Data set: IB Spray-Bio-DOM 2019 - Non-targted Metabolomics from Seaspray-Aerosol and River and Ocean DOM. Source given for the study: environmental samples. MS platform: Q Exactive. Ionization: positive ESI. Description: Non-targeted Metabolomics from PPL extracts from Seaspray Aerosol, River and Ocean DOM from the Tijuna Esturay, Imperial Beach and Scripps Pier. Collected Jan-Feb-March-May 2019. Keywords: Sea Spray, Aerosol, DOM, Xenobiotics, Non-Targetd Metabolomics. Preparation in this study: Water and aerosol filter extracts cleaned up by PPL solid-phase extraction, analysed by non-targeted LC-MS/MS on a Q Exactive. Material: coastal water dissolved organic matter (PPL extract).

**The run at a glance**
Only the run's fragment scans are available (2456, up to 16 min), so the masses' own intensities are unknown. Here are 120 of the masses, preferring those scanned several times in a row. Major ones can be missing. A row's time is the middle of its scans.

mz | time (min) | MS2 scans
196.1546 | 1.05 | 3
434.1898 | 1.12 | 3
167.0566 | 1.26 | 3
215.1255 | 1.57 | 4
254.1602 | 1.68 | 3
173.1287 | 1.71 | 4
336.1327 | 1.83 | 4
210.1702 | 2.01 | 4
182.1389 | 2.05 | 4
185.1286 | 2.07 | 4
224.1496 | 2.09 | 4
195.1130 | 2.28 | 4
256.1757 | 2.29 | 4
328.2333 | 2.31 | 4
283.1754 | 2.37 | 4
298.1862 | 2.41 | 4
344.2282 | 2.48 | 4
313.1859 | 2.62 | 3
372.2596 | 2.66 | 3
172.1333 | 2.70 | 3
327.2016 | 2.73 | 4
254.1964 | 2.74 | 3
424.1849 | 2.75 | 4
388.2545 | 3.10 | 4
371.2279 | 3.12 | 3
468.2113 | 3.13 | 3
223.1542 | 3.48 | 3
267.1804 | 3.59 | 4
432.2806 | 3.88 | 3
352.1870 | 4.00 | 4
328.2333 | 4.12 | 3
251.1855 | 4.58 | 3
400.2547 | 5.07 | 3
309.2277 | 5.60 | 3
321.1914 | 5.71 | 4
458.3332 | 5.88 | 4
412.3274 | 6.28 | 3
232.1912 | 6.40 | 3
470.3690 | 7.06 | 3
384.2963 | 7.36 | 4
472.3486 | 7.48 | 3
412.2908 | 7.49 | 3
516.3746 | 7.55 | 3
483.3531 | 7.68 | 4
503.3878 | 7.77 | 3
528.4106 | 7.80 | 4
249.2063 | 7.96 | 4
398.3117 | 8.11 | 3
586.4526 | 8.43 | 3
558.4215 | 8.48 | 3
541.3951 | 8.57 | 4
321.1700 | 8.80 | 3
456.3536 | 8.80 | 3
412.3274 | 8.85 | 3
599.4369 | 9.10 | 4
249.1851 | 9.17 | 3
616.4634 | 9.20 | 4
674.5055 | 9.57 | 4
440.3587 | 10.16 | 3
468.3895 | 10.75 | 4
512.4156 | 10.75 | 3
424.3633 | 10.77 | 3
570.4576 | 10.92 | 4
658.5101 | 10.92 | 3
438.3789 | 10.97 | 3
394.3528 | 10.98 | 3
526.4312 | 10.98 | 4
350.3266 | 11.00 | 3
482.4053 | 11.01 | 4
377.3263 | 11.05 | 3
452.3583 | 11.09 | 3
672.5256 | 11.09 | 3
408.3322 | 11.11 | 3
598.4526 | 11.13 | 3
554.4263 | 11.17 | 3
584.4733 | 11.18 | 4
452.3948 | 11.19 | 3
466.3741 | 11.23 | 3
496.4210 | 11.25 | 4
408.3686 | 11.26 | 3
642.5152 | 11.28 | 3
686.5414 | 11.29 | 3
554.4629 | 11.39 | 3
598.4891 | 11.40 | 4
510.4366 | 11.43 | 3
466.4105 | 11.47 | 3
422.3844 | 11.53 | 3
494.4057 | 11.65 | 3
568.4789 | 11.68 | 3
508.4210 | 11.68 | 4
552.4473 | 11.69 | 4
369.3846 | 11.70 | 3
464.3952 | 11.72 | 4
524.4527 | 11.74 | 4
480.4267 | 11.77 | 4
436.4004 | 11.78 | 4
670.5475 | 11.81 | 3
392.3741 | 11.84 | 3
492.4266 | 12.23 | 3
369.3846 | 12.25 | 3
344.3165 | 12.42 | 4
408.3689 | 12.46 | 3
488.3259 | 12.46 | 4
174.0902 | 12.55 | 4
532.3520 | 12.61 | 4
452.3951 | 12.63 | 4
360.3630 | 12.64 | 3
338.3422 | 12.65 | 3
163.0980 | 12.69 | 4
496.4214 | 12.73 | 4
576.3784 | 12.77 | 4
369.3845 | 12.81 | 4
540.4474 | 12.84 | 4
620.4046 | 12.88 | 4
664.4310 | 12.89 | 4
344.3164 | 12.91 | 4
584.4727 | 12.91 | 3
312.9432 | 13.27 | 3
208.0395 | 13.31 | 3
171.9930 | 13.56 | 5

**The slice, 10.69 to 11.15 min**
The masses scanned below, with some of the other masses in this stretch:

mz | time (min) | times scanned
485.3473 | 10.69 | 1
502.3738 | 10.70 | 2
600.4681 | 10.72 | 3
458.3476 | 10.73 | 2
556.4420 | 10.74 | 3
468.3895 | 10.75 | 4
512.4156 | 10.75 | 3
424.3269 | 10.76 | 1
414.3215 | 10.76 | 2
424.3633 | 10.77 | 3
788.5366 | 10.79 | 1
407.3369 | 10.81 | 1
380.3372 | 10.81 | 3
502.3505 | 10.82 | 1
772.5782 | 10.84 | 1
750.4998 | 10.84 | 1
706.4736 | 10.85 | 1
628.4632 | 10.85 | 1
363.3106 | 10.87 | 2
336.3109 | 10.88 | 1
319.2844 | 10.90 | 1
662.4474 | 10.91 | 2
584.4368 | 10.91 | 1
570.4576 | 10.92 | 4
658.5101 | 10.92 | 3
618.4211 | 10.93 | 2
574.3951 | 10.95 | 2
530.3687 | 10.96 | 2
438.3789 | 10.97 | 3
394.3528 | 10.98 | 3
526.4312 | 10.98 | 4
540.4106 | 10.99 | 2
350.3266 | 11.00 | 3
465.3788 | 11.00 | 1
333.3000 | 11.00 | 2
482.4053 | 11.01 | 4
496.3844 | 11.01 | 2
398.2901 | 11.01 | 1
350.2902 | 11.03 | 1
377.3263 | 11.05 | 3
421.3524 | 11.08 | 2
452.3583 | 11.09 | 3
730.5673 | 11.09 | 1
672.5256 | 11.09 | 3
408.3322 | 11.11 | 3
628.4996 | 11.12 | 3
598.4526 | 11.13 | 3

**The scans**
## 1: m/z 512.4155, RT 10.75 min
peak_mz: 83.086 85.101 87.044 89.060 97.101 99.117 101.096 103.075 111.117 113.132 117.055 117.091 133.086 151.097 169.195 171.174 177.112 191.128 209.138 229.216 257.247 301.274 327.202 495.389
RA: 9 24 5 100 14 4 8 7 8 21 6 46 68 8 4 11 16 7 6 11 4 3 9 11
Tentatively Dodecylheptaglycol, CCCCCCCCCCCCOCCOCCOCCOCCOCCOCCOCCO or a related isomer (C26H54O8, [M+NH4]+). Confidence 0.68.
Peak assignments: 83.086 = C6H11+; 85.101 = C6H13+; 87.044 = C4H7O2+; 89.060 = C4H9O2+; 97.101 = C7H13+; 101.096 = C6H13O+; 103.075 = C5H11O2+; 111.117 = C8H15+; 113.132 = C8H17+; 117.055 = C5H9O3+; 117.091 = C6H13O2+; 151.097 = C6H15O4+; 169.195 = C12H25+; 171.174 = C11H23O+; 177.112 = C8H17O4+; 191.128 = C9H19O4+; 209.138 = C9H21O5+; 229.216 = C14H29O2+; 327.202 = C14H31O8+ loss of C12H27N; 495.389 = C26H55O8+ loss of NH3

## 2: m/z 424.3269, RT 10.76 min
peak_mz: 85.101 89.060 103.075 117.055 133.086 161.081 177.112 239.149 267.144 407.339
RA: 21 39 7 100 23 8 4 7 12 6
Likely CCCCCCCCCCOCCOCCOCCOCCOCC(=O)OC or a close isomer (C21H42O7, [M+NH4]+). Confidence 0.73.
Peak assignments: 85.101 = C6H13+; 89.060 = C4H9O2+; 103.075 = C5H11O2+; 117.055 = C5H9O3+; 161.081 = C7H13O4+; 239.149 = C10H23O6+ loss of C11H23NO; 267.144 = C11H23O7+ loss of C10H23N

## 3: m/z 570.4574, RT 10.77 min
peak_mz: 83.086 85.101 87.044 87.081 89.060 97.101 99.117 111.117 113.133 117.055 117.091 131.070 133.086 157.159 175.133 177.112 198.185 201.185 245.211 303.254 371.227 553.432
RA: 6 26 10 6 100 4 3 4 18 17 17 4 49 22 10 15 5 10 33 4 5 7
C29H64NO9+; most likely C29H60O9 as [M+NH4]+. No structure assigned. Confidence 0.95.
Peak assignments: 83.086 = C6H11+; 85.101 = C6H13+; 87.044 = C4H7O2+; 87.081 = C5H11O+; 89.060 = C4H9O2+; 113.133 = C8H17+; 117.055 = C5H9O3+; 117.091 = C6H13O2+; 157.159 = C10H21O+; 175.133 = C9H19O3+; 177.112 = C8H17O4+; 198.185 = C12H24NO+; 201.185 = C12H25O2+; 245.211 = C14H29O3+; 371.227 = C16H35O9+ loss of C13H29N; 553.432 = C29H61O9+ loss of NH3
Chance of each structure for C29H60O9 [M+NH4]+: CCCCCCCCCCCCCOCCOCCOCCOCCOCCOCCOCCOCCO (24%); CCCCCCCCCCCCOCCOCCOCCOCCOCCOCCOCCOCCOC (4%); CC(C)CCCCCCCCCCOCCOCCOCCOCCOCCOCCOCCOCCO (3%); none of these (69%)

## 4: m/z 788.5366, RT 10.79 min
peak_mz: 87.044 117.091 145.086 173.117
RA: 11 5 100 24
By mass alone: 173.117 C9H17O3+, 145.086 C7H13O3+, 87.044 C4H7O2+.

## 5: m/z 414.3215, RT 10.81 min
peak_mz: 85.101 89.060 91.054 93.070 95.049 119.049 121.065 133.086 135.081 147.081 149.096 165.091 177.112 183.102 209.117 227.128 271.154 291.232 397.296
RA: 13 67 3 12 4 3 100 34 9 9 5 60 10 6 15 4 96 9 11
C23H44NO5+; most likely C23H40O5 as [M+NH4]+. No structure assigned. Confidence 1.00.
Peak assignments: 85.101 = C6H13+; 93.070 = C7H9+; 121.065 = C8H9O+; 135.081 = C9H11O+; 147.081 = C10H11O+; 149.096 = C10H13O+; 165.091 = C10H13O2+; 183.102 = C10H15O3+; 209.117 = C12H17O3+; 271.154 = C14H23O5+ loss of C9H21N; 397.296 = C23H41O5+ loss of NH3

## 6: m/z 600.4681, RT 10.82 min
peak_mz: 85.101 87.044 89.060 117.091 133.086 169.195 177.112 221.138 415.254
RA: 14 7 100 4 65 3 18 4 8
Likely Polidocanol, CCCCCCCCCCCCOCCOCCOCCOCCOCCOCCOCCOCCOCCO or a close isomer (C30H62O10, [M+NH4]+). Confidence 0.86. Class: Organooxygen compounds.
Peak assignments: 85.101 = C6H13+; 87.044 = C4H7O2+; 89.060 = C4H9O2+; 177.112 = C8H17O4+; 415.254 = C18H39O10+ loss of C12H27N

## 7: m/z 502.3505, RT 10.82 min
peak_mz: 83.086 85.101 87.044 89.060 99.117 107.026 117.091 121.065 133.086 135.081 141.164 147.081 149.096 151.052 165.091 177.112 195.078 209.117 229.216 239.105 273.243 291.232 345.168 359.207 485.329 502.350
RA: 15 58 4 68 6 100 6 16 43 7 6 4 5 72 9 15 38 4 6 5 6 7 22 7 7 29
Tentatively CCCCCCCCCCOCCOCCOCCOCCOCCOCCOCCCl or a related isomer (C24H49ClO7, [M+NH4]+). Confidence 0.53. Class: Organooxygen compounds.
Peak assignments: 83.086 = C6H11+; 85.101 = C6H13+; 99.117 = C7H15+; 107.026 = C4H8ClO+; 117.091 = C6H13O2+; 121.065 = C8H9O+; 135.081 = C9H11O+; 141.164 = C10H21+; 147.081 = C10H11O+; 149.096 = C10H13O+; 151.052 = C6H12ClO2+; 165.091 = C10H13O2+; 195.078 = C8H16ClO3+; 229.216 = C14H29O2+; 239.105 = C10H20ClO4+; 273.243 = C16H33O3+; 345.168 = C14H30ClO7+ loss of C10H23N; 502.350 = C24H53ClNO7+ precursor

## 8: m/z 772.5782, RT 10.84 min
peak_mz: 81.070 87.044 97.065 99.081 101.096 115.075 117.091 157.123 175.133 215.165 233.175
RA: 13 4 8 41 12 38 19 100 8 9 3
Tentative composition C39H82NO13+. Confidence 0.53.
Peak assignments: 81.070 = C6H9+; 97.065 = C6H9O+; 99.081 = C6H11O+; 101.096 = C6H13O+; 115.075 = C6H11O2+; 117.091 = C6H13O2+; 157.123 = C9H17O2+; 175.133 = C9H19O3+; 215.165 = C12H23O3+
Chance of each structure for C39H78O13 [M+NH4]+: C=CCOCC(C)OCC(C)OCC(C)OCC(C)OCC(C)OCC(C)OCC(C)OCC(C)OCC(C)OCC(C)OCC(C)OCC(C)O (in silico) (9%); C=CCOC(C)COC(C)COC(C)COC(C)COC(C)COC(C)COC(C)COC(C)COC(C)COC(C)COC(C)COC(C)CO (in silico) (4%); none of these (87%)

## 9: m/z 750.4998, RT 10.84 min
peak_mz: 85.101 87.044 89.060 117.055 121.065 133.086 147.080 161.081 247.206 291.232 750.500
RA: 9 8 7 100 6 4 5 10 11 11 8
[M+NH4]+ of C38H68O13, probably CCCCCCCCCc1ccc(OCCOCCOCCOCCOCCOCCOCCOCCOCCOCCOCC(=O)OC)cc1. Confidence 0.70.
Peak assignments: 85.101 = C6H13+ (piece *CCCCCC); 87.044 = C4H7O2+; 89.060 = C4H9O2+; 117.055 = C5H9O3+ (piece *CCOCC(=O)OC); 121.065 = C8H9O+; 147.080 = C10H11O+; 161.081 = C7H13O4+ (piece *CCOCCOCC(=O)OC); 247.206 = C17H27O+ (piece *CCOc1ccc(CCCCCCCCC)cc1); 291.232 = C19H31O2+ (piece *CCOCCOc1ccc(CCCCCCCCC)cc1); 750.500 = C38H72NO13+ precursor
Chance of each structure for C38H68O13 [M+NH4]+: CCCCCCCCCc1ccc(OCCOCCOCCOCCOCCOCCOCCOCCOCCOCCOCC(=O)OC)cc1 (70%); CCCCCCCCCc1ccc(OCCOCCOCCOCCOCCOCCOCCOCCOCCOCCOCCC(=O)O)cc1 (5%); none of these (25%)

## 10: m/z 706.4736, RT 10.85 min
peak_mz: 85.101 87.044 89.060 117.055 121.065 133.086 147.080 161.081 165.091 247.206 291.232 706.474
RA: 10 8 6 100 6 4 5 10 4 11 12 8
[M+NH4]+ of C36H64O12; best candidate, uncertain: CCCCCCCCCc1ccc(OCCOCCOCCOCCOCCOCCOCCOCCOCCOCC(=O)OC)cc1. Confidence 0.63.
Peak assignments: 85.101 = C6H13+; 87.044 = C4H7O2+; 89.060 = C4H9O2+; 117.055 = C5H9O3+; 121.065 = C8H9O+; 147.080 = C10H11O+; 161.081 = C7H13O4+; 247.206 = C17H27O+; 291.232 = C19H31O2+; 706.474 = C36H68NO12+ precursor
Chance of each structure for C36H64O12 [M+NH4]+: CCCCCCCCCc1ccc(OCCOCCOCCOCCOCCOCCOCCOCCOCCOCC(=O)OC)cc1 (63%); CCCCCCCCCc1ccc(OCCOCCOCCOCCOCCOCCOCCOCCOCCOCCC(=O)O)cc1 (6%); none of these (31%)

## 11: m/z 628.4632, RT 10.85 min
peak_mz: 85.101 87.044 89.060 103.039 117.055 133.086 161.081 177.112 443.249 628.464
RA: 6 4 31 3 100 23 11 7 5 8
Tentatively CCCCCCCCCCCCOCCOCCOCCOCCOCCOCCOCCOCCOCC(=O)OC or a related isomer (C31H62O11, [M+NH4]+). Confidence 0.66.
Peak assignments: 85.101 = C6H13+; 87.044 = C4H7O2+; 89.060 = C4H9O2+; 117.055 = C5H9O3+; 161.081 = C7H13O4+; 177.112 = C8H17O4+; 443.249 = C19H39O11+ loss of C12H27N; 628.464 = C31H66NO11+ precursor

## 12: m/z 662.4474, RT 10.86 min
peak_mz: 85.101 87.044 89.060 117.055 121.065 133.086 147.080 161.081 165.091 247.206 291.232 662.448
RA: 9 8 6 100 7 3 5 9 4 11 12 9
Tentatively CCCCCCCCCc1ccc(OCCOCCOCCOCCOCCOCCOCCOCCOCC(=O)OC)cc1 or a related isomer (C34H60O11, [M+NH4]+). Confidence 0.53.
Peak assignments: 85.101 = C6H13+; 87.044 = C4H7O2+; 89.060 = C4H9O2+; 117.055 = C5H9O3+; 121.065 = C8H9O+; 147.080 = C10H11O+; 161.081 = C7H13O4+; 165.091 = C10H13O2+; 247.206 = C17H27O+; 291.232 = C19H31O2+; 662.448 = C34H64NO11+ precursor
Chance of each structure for C34H60O11 [M+NH4]+: CCCCCCCCCc1ccc(OCCOCCOCCOCCOCCOCCOCCOCCOCC(=O)OC)cc1 (40%); CCCCCCCCCc1ccc(OCCOCCOCCOCCOCCOCCOCCOCCOCCC(=O)O)cc1 (5%); CCC(C)(C)CC(C)(C)c1ccc(OCCOCCOCCOCCOCCOCCOCCOCCOCC(=O)OC)cc1 (in silico) (3%); none of these (52%)

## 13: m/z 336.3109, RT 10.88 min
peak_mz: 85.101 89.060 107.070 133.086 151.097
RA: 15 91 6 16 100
Likely Triethylene Glycol Monododecyl Ether, CCCCCCCCCCCCOCCOCCOCCO or a close isomer (C18H38O4, [M+NH4]+). Confidence 0.72.
Peak assignments: 85.101 = C6H13+; 107.070 = C4H11O3+; 151.097 = C6H15O4+ loss of C12H27N

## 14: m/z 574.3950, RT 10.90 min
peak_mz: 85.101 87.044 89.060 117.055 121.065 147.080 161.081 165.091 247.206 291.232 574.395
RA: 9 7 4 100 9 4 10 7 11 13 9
Tentatively CCCCCCCCCc1ccc(OCCOCCOCCOCCOCCOCCOCC(=O)OC)cc1 or a related isomer (C30H52O9, [M+NH4]+). Confidence 0.53.
Peak assignments: 85.101 = C6H13+; 87.044 = C4H7O2+; 117.055 = C5H9O3+; 121.065 = C8H9O+; 147.080 = C10H11O+; 161.081 = C7H13O4+; 165.091 = C10H13O2+; 247.206 = C17H27O+; 291.232 = C19H31O2+; 574.395 = C30H56NO9+ precursor
Chance of each structure for C30H52O9 [M+NH4]+: CCCCCCCCCc1ccc(OCCOCCOCCOCCOCCOCCOCC(=O)OC)cc1 (41%); CCCCCCCCCc1ccc(OCCOCCOCCOCCOCCOCCOCCC(=O)O)cc1 (19%); none of these (40%)

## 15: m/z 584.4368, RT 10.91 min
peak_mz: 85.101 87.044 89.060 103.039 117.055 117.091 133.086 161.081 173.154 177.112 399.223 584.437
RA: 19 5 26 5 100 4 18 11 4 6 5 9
Tentatively CCCCCCCCCCCCOCCOCCOCCOCCOCCOCCOCCOCC(=O)OC or a related isomer (C29H58O10, [M+NH4]+). Confidence 0.61.
Peak assignments: 85.101 = C6H13+; 87.044 = C4H7O2+; 89.060 = C4H9O2+; 103.039 = C4H7O3+; 117.055 = C5H9O3+; 117.091 = C6H13O2+; 161.081 = C7H13O4+; 173.154 = C10H21O2+; 177.112 = C8H17O4+; 399.223 = C17H35O10+ loss of C12H27N; 584.437 = C29H62NO10+ precursor

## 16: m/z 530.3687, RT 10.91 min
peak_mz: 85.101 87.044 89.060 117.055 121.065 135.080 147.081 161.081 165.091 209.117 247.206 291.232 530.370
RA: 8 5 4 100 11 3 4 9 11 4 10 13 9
Tentatively CCCCCCCCCc1ccc(OCCOCCOCCOCCOCCOCC(=O)OC)cc1 or a related isomer (C28H48O8, [M+NH4]+). Confidence 0.52.
Peak assignments: 85.101 = C6H13+; 87.044 = C4H7O2+; 117.055 = C5H9O3+; 121.065 = C8H9O+; 147.081 = C10H11O+; 161.081 = C7H13O4+; 165.091 = C10H13O2+; 209.117 = C12H17O3+; 247.206 = C17H27O+; 291.232 = C19H31O2+; 530.370 = C28H52NO8+ precursor
Chance of each structure for C28H48O8 [M+NH4]+: CCCCCCCCCc1ccc(OCCOCCOCCOCCOCCOCC(=O)OC)cc1 (27%); CCCCCCC(C)(C)c1ccc(OCCOCCOCCOCCOCCOCC(=O)OC)cc1 (in silico) (9%); none of these (64%)

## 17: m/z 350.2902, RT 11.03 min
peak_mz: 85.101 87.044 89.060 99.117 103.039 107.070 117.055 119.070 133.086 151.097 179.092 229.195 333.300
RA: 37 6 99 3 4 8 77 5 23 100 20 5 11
C18H40NO5+; most likely C18H36O5 as [M+NH4]+. No structure assigned. Confidence 0.97.
Peak assignments: 85.101 = C6H13+; 87.044 = C4H7O2+; 107.070 = C4H11O3+; 117.055 = C5H9O3+; 119.070 = C5H11O3+; 151.097 = C6H15O4+ loss of C12H25NO; 179.092 = C7H15O5+ loss of C11H25N
Chance of each structure for C18H36O5 [M+NH4]+: CCCCCCCCCCCOCCOCCOCC(=O)OC (in silico) (8%); CCCCCCCCCCCOCCOCCOCCOC=O (in silico) (4%); none of these (88%)

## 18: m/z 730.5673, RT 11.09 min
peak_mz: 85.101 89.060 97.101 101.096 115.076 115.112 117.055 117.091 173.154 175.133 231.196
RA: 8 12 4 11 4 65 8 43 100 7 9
C37H80NO12+; most likely C37H76O12 as [M+NH4]+. No structure assigned. Confidence 0.91.
Peak assignments: 85.101 = C6H13+; 89.060 = C4H9O2+; 97.101 = C7H13+; 101.096 = C6H13O+; 115.112 = C7H15O+; 117.055 = C5H9O3+; 117.091 = C6H13O2+; 173.154 = C10H21O2+; 175.133 = C9H19O3+; 231.196 = C13H27O3+
Chance of each structure for C37H76O12 [M+NH4]+: CCCCOCC(C)OCC(C)OCC(C)OCC(C)OCC(C)OCC(C)OCC(C)OCC(C)OCC(C)OCC(C)OCC(C)O (38%); CCCCOC(C)COC(C)COC(C)COC(C)COC(C)COC(C)COC(C)COC(C)COC(C)COC(C)COC(C)CO (13%); CCCCOCCCOCCCOCCCOCCCOCCCOCCCOCCCOCCCOCCCOCCCOCCCO (3%); none of these (46%)

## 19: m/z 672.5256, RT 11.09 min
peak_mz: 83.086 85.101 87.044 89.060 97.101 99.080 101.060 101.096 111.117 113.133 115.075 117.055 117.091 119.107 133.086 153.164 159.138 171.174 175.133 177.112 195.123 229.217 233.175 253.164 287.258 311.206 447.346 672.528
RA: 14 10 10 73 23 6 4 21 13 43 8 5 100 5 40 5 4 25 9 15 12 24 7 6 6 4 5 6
C34H74NO11+; most likely C34H70O11 as [M+NH4]+. No structure assigned. Confidence 0.96.
Peak assignments: 83.086 = C6H11+; 85.101 = C6H13+; 87.044 = C4H7O2+; 89.060 = C4H9O2+; 97.101 = C7H13+; 99.080 = C6H11O+; 101.060 = C5H9O2+; 101.096 = C6H13O+; 111.117 = C8H15+; 113.133 = C8H17+; 115.075 = C6H11O2+; 117.055 = C5H9O3+; 117.091 = C6H13O2+; 119.107 = C6H15O2+; 153.164 = C11H21+; 159.138 = C9H19O2+; 171.174 = C11H23O+; 175.133 = C9H19O3+; 177.112 = C8H17O4+; 195.123 = C8H19O5+; 229.217 = C14H29O2+; 233.175 = C12H25O4+; 253.164 = C11H25O6+; 287.258 = C17H35O3+; 672.528 = C34H74NO11+ precursor
Chance of each structure for C34H70O11 [M+NH4]+: CCCCCCCCOCC(C)OCC(C)OCC(C)OCC(C)OCC(C)OCC(C)OCCOCCOCCOCCO (in silico) (19%); none of these (81%)

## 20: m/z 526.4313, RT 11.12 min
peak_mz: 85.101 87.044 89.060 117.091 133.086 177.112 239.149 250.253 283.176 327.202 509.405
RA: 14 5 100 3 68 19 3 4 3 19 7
C27H60NO8+; most likely C27H56O8 as [M+NH4]+. No structure assigned. Confidence 0.97. Class: Organooxygen compounds.
Peak assignments: 85.101 = C6H13+; 87.044 = C4H7O2+; 327.202 = C14H31O8+ loss of C13H29N; 509.405 = C27H57O8+ loss of NH3
Chance of each structure for C27H56O8 [M+NH4]+: CCCCCCCCCCCCCOCCOCCOCCOCCOCCOCCOCCO (19%); CCCCCCCCCCCC(C)OCCOCCOCCOCCOCCOCCOCCO (in silico) (10%); none of these (71%)

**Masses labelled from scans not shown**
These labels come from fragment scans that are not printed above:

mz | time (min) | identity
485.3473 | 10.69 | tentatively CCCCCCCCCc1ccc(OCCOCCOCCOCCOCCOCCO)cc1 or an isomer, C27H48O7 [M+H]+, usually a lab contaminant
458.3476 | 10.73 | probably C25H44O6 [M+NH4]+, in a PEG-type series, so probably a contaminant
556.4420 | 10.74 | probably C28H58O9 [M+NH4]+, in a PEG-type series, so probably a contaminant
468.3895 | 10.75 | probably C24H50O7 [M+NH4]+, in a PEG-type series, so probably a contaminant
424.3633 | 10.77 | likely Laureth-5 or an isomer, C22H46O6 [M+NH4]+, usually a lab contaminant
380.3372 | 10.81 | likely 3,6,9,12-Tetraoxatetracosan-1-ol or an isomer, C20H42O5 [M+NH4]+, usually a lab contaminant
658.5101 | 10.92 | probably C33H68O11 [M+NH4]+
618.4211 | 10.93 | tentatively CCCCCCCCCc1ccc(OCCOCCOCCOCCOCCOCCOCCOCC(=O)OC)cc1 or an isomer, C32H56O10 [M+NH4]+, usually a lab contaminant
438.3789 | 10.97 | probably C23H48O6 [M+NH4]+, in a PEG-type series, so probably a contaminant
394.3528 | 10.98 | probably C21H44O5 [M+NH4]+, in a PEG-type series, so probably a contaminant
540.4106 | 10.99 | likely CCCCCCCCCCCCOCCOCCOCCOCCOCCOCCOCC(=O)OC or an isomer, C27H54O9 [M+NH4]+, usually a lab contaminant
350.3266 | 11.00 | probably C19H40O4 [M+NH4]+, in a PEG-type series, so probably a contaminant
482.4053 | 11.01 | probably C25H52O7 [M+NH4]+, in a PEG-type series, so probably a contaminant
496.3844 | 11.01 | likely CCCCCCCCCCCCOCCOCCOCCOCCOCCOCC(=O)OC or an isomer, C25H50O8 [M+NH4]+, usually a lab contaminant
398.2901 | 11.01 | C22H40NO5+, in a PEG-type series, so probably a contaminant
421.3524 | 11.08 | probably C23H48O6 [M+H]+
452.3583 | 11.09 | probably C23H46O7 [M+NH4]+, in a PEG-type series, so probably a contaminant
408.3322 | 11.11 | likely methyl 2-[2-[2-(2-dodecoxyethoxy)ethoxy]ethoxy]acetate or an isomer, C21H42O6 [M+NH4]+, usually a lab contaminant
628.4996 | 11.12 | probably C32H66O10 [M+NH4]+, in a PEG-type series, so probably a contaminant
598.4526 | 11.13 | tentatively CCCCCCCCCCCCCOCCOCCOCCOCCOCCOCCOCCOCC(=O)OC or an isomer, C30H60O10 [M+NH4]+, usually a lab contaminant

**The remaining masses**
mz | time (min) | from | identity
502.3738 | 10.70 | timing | probably [M+NH4]+ of the molecule that gives 485.3473 (tentatively CCCCCCCCCc1ccc(OCCOCCOCCOCCOCCOCCO)cc1 or an isomer), usually a lab contaminant
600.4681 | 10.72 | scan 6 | likely Polidocanol or an isomer, C30H62O10 [M+NH4]+, usually a lab contaminant
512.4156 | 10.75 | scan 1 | tentatively Dodecylheptaglycol or an isomer, C26H54O8 [M+NH4]+, usually a lab contaminant
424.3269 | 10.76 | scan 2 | likely CCCCCCCCCCOCCOCCOCCOCCOCC(=O)OC or an isomer, C21H42O7 [M+NH4]+, usually a lab contaminant
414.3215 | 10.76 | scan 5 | probably C23H40O5 [M+NH4]+, in a PEG-type series, so probably a contaminant
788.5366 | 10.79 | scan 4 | unknown
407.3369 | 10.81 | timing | probably [M+H]+ of the molecule that gives 424.3633 (likely Laureth-5 or an isomer), usually a lab contaminant
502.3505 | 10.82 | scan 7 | tentatively CCCCCCCCCCOCCOCCOCCOCCOCCOCCOCCCl or an isomer, C24H49ClO7 [M+NH4]+, usually a lab contaminant
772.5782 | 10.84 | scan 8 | tentatively C39H82NO13+
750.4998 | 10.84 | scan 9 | likely CCCCCCCCCc1ccc(OCCOCCOCCOCCOCCOCCOCCOCCOCCOCCOCC(=O)OC)cc1, C38H68O13 [M+NH4]+, usually a lab contaminant
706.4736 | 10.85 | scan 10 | tentatively CCCCCCCCCc1ccc(OCCOCCOCCOCCOCCOCCOCCOCCOCCOCC(=O)OC)cc1, C36H64O12 [M+NH4]+, usually a lab contaminant
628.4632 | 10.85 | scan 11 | tentatively CCCCCCCCCCCCOCCOCCOCCOCCOCCOCCOCCOCCOCC(=O)OC or an isomer, C31H62O11 [M+NH4]+, usually a lab contaminant
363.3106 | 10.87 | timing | probably [M+H]+ of the molecule that gives 380.3372 (likely 3,6,9,12-Tetraoxatetracosan-1-ol or an isomer), usually a lab contaminant
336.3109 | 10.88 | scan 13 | likely Triethylene Glycol Monododecyl Ether or an isomer, C18H38O4 [M+NH4]+, usually a lab contaminant
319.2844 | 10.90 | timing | probably [M+H]+ of the molecule that gives 336.3109 (likely Triethylene Glycol Monododecyl Ether or an isomer), usually a lab contaminant
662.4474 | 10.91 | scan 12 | tentatively CCCCCCCCCc1ccc(OCCOCCOCCOCCOCCOCCOCCOCCOCC(=O)OC)cc1 or an isomer, C34H60O11 [M+NH4]+, usually a lab contaminant
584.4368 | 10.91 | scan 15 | tentatively CCCCCCCCCCCCOCCOCCOCCOCCOCCOCCOCCOCC(=O)OC or an isomer, C29H58O10 [M+NH4]+, usually a lab contaminant
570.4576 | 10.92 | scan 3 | probably C29H60O9 [M+NH4]+, in a PEG-type series, so probably a contaminant
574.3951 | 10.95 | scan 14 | tentatively CCCCCCCCCc1ccc(OCCOCCOCCOCCOCCOCCOCC(=O)OC)cc1 or an isomer, C30H52O9 [M+NH4]+, usually a lab contaminant
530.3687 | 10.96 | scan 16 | tentatively CCCCCCCCCc1ccc(OCCOCCOCCOCCOCCOCC(=O)OC)cc1 or an isomer, C28H48O8 [M+NH4]+, usually a lab contaminant
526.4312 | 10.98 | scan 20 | probably C27H56O8 [M+NH4]+, in a PEG-type series, so probably a contaminant
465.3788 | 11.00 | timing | probably [M+H]+ of the molecule that gives 482.4053 (C25H52O7), in a PEG-type series, so probably a contaminant
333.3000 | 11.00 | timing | probably [M+H]+ of the molecule that gives 350.3266 (C19H40O4), in a PEG-type series, so probably a contaminant
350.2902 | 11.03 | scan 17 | probably C18H36O5 [M+NH4]+, in a PEG-type series, so probably a contaminant
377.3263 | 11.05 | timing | probably [M+H]+ of the molecule that gives 394.3528 (C21H44O5), in a PEG-type series, so probably a contaminant
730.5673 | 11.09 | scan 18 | probably C37H76O12 [M+NH4]+, in a PEG-type series, so probably a contaminant
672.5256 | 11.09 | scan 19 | probably C34H70O11 [M+NH4]+, in a PEG-type series, so probably a contaminant

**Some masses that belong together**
- At 10.69 min, 2 masses probably come from one molecule, tentatively CCCCCCCCCc1ccc(OCCOCCOCCOCCOCCOCCO)cc1 or an isomer (C27H48O7), usually a lab contaminant: 485.3473 [M+H]+ and 502.3738 [M+NH4]+.
- At 10.77 min, 2 masses probably come from one molecule, likely Laureth-5 or an isomer (C22H46O6), usually a lab contaminant: 424.3633 [M+NH4]+ and 407.3369 [M+H]+.
- At 10.81 min, 2 masses probably come from one molecule, likely 3,6,9,12-Tetraoxatetracosan-1-ol or an isomer (C20H42O5), usually a lab contaminant: 380.3372 [M+NH4]+ and 363.3106 [M+H]+.
- At 10.88 min, 2 masses probably come from one molecule, likely Triethylene Glycol Monododecyl Ether or an isomer (C18H38O4), usually a lab contaminant: 336.3109 [M+NH4]+ and 319.2844 [M+H]+.
- At 10.98 min, 2 masses probably come from one molecule, C21H44O5, in a PEG-type series, so probably a contaminant: 394.3528 [M+NH4]+ and 377.3263 [M+H]+.
- At 11.00 min, 2 masses probably come from one molecule, C19H40O4, in a PEG-type series, so probably a contaminant: 350.3266 [M+NH4]+ and 333.3000 [M+H]+.
- At 11.01 min, 2 masses probably come from one molecule, C25H52O7, in a PEG-type series, so probably a contaminant: 482.4053 [M+NH4]+ and 465.3788 [M+H]+.